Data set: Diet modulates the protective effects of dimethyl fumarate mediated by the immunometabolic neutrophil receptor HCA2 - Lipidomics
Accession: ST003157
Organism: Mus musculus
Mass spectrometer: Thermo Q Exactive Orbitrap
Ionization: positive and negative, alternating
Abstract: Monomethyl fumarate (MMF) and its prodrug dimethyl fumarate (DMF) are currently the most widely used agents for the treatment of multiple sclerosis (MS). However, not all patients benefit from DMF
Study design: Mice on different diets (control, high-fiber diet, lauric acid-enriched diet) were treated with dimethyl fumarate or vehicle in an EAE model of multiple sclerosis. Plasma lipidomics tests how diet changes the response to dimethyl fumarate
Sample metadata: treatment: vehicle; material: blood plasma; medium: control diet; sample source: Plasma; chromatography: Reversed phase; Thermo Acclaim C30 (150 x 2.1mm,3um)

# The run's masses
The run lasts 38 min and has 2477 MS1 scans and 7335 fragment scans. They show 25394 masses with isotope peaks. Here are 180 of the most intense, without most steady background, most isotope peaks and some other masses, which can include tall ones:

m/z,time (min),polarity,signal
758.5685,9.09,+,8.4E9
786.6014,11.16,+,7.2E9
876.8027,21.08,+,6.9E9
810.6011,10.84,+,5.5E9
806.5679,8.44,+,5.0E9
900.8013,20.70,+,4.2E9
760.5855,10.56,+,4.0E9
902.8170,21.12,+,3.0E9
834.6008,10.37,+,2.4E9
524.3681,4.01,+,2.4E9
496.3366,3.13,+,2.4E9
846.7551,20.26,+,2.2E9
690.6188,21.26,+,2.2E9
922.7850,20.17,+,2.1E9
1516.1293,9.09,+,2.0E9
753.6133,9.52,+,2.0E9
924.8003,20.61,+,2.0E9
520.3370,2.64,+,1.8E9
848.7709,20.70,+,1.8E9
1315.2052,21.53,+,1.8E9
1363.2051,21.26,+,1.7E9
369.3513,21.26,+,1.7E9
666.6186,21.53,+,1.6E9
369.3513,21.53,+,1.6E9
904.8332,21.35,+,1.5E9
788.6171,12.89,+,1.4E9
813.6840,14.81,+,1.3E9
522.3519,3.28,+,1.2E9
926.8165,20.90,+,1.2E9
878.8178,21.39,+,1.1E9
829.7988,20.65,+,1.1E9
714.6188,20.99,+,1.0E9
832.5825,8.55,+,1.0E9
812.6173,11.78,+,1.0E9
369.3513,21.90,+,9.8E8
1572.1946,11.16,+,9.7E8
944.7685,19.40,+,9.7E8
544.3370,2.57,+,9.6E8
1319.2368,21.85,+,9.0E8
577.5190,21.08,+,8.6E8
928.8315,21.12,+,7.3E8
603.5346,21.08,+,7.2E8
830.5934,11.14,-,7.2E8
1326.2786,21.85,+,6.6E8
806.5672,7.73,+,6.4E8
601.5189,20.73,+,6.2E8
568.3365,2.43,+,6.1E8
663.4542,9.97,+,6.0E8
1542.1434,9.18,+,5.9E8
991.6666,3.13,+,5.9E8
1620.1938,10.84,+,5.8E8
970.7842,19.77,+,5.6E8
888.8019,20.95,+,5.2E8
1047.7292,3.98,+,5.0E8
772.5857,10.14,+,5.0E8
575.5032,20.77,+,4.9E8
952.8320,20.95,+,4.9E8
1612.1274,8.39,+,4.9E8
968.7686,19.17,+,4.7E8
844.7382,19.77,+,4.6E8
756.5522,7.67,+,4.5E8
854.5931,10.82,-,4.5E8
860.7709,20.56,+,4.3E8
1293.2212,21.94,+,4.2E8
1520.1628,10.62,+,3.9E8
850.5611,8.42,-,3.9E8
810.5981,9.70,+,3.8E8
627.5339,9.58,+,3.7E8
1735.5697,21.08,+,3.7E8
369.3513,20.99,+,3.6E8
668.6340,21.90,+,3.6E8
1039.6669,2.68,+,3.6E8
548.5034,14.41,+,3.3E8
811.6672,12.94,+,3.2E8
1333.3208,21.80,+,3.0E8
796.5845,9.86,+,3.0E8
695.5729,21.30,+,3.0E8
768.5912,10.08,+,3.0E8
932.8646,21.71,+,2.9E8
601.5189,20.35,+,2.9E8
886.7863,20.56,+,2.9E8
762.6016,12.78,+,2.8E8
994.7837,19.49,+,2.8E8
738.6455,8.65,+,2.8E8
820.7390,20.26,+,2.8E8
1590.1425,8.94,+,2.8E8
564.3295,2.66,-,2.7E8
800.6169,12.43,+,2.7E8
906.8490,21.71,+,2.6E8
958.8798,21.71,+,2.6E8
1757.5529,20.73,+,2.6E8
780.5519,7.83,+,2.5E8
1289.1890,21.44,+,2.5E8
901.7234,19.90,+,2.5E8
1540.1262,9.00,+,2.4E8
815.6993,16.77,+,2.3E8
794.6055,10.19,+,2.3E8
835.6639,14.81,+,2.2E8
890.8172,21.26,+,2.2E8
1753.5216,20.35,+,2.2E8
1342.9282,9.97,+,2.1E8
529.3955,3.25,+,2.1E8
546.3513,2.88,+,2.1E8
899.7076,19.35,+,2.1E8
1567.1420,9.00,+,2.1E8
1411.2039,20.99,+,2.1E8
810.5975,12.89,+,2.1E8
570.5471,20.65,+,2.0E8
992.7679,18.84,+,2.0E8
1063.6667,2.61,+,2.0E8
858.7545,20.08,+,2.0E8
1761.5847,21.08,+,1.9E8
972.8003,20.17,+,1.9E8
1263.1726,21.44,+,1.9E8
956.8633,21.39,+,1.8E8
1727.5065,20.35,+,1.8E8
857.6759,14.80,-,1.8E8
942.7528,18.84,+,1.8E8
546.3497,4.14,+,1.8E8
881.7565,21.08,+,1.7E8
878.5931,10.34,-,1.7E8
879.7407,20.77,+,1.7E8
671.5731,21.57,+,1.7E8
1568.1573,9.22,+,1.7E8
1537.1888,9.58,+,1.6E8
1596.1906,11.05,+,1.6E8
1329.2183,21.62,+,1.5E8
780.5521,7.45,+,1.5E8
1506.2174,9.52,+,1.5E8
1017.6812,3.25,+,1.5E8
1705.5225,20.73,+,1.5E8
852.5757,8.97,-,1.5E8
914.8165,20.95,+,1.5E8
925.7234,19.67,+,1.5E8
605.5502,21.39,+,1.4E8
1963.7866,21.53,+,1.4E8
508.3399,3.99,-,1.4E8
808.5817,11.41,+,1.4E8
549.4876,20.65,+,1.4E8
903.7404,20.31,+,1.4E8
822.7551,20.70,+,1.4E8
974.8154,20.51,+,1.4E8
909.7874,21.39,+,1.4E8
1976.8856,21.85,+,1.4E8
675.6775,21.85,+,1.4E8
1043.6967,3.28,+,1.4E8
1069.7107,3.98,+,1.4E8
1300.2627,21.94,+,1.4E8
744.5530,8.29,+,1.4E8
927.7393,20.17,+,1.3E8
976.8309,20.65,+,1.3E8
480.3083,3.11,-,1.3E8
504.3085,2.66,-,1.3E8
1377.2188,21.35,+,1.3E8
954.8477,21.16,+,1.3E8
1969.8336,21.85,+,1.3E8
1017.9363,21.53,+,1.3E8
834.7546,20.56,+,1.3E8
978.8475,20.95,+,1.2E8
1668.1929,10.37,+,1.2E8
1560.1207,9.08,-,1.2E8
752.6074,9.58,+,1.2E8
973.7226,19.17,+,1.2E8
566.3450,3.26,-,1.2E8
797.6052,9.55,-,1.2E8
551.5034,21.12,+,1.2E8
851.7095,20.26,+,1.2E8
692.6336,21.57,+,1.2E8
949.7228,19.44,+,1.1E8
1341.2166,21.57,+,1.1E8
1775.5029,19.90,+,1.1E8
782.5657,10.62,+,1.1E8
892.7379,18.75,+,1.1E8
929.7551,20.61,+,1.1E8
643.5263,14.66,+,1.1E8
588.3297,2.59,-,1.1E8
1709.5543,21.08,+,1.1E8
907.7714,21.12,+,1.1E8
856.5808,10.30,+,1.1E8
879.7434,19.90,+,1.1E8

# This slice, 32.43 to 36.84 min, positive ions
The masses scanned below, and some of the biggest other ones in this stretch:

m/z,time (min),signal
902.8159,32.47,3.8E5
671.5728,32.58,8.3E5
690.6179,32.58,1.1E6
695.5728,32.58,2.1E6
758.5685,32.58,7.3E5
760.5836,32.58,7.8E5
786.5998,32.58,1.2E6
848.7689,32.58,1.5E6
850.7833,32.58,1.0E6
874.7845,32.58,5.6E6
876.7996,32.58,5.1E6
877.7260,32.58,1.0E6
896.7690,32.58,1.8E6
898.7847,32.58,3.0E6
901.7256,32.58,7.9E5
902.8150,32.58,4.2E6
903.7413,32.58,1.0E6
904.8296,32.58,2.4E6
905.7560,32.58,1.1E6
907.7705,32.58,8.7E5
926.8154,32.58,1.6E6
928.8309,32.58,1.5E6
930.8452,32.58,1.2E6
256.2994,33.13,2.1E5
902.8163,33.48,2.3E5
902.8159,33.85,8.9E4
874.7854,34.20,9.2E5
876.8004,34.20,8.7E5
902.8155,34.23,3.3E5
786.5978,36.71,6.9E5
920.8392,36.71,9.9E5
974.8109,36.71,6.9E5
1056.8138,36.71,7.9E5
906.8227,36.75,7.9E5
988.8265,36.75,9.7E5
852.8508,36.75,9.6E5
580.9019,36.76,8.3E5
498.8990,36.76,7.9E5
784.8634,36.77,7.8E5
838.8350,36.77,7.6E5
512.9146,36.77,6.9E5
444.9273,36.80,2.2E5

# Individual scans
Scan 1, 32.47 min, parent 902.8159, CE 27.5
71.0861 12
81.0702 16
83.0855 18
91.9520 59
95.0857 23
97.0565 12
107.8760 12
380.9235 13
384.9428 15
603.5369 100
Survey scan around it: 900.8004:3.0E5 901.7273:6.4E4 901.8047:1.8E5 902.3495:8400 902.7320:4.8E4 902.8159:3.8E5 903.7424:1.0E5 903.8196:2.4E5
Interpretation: [M+NH4]+ of TG 54:3, C57H104O6 (rule-based lipid annotation).
Peak formulas, by exact mass: 603.5369 C39H71O4+; 95.0857 C7H11+; 83.0855 C6H11+; 81.0702 C6H9+; 71.0861 C5H11+

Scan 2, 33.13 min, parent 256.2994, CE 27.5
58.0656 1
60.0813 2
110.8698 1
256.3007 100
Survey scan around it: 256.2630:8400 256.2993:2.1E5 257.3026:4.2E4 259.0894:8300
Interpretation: Ion formula C17H38N+; adduct and structure open. Confidence 1.00. Likely class: Organonitrogen compounds.
Peak formulas, by exact mass: 256.3007 C17H38N+ precursor; 60.0813 C3H10N+; 58.0656 C3H8N+

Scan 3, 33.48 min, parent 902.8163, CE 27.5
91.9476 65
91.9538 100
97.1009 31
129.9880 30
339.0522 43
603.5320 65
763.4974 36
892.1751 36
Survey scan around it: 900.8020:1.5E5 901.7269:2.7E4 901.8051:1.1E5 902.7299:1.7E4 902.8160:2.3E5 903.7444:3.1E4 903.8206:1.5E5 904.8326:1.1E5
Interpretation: Ion formula C57H108NO6+; adduct and structure open. Much of the strong signal is not assigned to this ion.

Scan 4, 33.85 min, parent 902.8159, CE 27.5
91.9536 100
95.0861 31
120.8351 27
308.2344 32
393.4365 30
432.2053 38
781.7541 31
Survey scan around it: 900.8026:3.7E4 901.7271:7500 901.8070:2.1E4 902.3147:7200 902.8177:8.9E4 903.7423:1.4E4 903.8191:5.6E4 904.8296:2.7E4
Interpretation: Best ion formula, uncertain: C57H108NO6+.

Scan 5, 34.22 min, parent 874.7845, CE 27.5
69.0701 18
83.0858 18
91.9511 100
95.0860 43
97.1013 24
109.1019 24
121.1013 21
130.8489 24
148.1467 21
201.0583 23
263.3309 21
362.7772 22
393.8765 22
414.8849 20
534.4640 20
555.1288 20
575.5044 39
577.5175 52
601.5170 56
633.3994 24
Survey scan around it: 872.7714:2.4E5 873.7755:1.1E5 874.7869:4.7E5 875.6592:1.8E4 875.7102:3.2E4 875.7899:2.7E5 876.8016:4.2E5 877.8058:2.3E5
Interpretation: Ion formula C55H104NO6+; adduct and structure open. Confidence 0.90. Likely class: Glycerolipids.
Peak formulas, by exact mass: 601.5170 C39H69O4+; 577.5175 C37H69O4+; 575.5044 C37H67O4+; 534.4640 C34H62O4+•; 121.1013 C9H13+; 109.1019 C8H13+; 97.1013 C7H13+; 95.0860 C7H11+; 83.0858 C6H11+; 69.0701 C5H9+

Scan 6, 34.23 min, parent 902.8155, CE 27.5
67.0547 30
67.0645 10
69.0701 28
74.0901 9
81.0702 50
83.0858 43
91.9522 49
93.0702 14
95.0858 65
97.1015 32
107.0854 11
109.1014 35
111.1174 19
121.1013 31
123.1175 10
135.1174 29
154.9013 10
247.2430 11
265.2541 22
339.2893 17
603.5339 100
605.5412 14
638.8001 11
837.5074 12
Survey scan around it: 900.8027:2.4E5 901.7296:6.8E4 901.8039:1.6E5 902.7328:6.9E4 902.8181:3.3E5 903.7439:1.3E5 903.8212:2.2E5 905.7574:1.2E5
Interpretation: triacylglycerol; TG 54:3; C57H104O6; [M+NH4]+.
Peak formulas, by exact mass: 603.5339 C39H71O4+; 339.2893 C21H39O3+; 265.2541 C18H33O+; 247.2430 C18H31+; 135.1174 C10H15+; 123.1175 C9H15+; 121.1013 C9H13+; 111.1174 C8H15+; 109.1014 C8H13+; 107.0854 C8H11+; 97.1015 C7H13+; 95.0858 C7H11+; 93.0702 C7H9+; 83.0858 C6H11+; 81.0702 C6H9+; 69.0701 C5H9+; 67.0547 C5H7+

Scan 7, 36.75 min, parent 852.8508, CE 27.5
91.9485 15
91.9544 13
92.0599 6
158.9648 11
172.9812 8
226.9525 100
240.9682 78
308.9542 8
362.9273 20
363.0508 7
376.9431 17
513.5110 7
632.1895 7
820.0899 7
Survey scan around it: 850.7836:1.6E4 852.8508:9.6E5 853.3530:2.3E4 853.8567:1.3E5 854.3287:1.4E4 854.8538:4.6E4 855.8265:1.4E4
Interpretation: Probably not a sample metabolite as such: salt cluster ion, C13H14O24Na13+. Confidence 0.80.

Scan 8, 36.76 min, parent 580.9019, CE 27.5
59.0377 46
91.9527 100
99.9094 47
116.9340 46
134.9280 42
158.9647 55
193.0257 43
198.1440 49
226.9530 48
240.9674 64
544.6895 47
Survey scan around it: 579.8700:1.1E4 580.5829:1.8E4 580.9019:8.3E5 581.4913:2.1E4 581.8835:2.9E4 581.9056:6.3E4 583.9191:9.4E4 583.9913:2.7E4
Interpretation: Likely inorganic or metal-containing ion. Confidence 0.65.

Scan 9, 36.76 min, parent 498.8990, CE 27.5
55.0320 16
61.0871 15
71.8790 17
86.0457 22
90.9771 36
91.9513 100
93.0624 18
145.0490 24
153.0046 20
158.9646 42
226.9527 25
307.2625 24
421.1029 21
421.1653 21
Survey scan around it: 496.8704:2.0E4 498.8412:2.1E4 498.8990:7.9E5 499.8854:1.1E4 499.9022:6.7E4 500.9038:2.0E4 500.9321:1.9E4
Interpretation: Likely salt cluster ion. A better scan would help confirm this. Confidence 0.78.

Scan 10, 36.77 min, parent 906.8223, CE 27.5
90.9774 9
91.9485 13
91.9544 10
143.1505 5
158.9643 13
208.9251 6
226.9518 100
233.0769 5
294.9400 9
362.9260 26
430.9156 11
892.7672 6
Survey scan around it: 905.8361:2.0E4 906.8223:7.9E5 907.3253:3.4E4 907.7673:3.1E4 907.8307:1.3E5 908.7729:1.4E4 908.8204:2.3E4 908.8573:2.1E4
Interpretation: Likely salt cluster ion. Confidence 0.90.

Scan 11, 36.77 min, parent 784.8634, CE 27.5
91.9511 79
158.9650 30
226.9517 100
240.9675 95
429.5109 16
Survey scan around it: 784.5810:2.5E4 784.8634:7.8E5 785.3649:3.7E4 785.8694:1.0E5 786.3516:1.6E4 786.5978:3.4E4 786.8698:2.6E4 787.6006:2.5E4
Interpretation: Probably not a sample metabolite as such: salt cluster ion, C12H13O22Na12+. Confidence 0.73.

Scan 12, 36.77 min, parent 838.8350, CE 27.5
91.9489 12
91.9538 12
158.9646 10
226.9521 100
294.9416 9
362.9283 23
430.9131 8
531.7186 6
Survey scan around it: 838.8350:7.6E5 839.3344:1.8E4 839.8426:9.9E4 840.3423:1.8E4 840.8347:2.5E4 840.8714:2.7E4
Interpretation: Likely salt cluster ion. Confidence 0.89.

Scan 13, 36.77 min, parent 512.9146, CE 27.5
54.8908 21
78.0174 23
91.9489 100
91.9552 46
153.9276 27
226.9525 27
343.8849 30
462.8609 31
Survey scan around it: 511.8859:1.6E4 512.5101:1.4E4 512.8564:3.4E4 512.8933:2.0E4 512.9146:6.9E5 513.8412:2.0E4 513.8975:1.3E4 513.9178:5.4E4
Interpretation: Likely inorganic or metal-containing ion. Confidence 0.65.

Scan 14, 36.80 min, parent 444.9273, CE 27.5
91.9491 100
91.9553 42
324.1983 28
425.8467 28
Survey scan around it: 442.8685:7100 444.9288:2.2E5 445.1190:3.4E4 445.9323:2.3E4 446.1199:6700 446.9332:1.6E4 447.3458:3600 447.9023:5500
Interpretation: Likely inorganic or metal-containing ion. Confidence 0.65.

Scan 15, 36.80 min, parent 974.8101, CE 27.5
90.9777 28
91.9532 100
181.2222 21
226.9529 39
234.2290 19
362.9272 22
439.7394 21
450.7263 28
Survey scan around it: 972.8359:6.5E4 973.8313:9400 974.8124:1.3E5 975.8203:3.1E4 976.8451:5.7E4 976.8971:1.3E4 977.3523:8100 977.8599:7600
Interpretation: Likely salt cluster ion. A better scan would help confirm this. Confidence 0.86.

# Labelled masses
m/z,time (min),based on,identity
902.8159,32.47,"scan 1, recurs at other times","TG 54:3, C57H104O6 [M+NH4]+ (perhaps background, or a peak's tail)"
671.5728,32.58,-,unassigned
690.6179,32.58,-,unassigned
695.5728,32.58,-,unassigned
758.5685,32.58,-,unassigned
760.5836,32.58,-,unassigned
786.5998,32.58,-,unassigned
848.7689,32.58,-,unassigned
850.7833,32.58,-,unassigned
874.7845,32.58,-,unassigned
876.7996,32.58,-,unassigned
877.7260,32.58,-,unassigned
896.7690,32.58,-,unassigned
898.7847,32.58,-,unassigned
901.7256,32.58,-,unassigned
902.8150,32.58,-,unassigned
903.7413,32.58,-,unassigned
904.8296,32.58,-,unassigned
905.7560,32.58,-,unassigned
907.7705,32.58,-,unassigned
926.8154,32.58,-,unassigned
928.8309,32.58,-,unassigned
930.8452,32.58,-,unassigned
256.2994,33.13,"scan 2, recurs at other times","C17H38N+ (perhaps background, or a peak's tail)"
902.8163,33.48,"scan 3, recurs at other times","probably C57H108NO6+ (the spectrum may be mixed) (perhaps background, or a peak's tail)"
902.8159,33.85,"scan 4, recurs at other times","tentatively C57H108NO6+ (perhaps background, or a peak's tail)"
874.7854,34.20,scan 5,C55H104NO6+
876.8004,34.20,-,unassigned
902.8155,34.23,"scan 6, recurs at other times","TG 54:3, C57H104O6 [M+NH4]+ (perhaps background, or a peak's tail)"
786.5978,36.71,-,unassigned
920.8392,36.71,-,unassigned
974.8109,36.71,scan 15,probably a salt cluster ion
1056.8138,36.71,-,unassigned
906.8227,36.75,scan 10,probably a salt cluster ion
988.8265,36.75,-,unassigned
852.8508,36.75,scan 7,probably a salt cluster ion
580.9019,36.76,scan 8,probably an inorganic or metal-containing ion
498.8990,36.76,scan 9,probably a salt cluster ion
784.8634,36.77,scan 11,probably a salt cluster ion
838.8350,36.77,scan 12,probably a salt cluster ion
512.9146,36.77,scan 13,probably an inorganic or metal-containing ion
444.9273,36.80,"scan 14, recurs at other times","probably an inorganic or metal-containing ion (perhaps background, or a peak's tail)"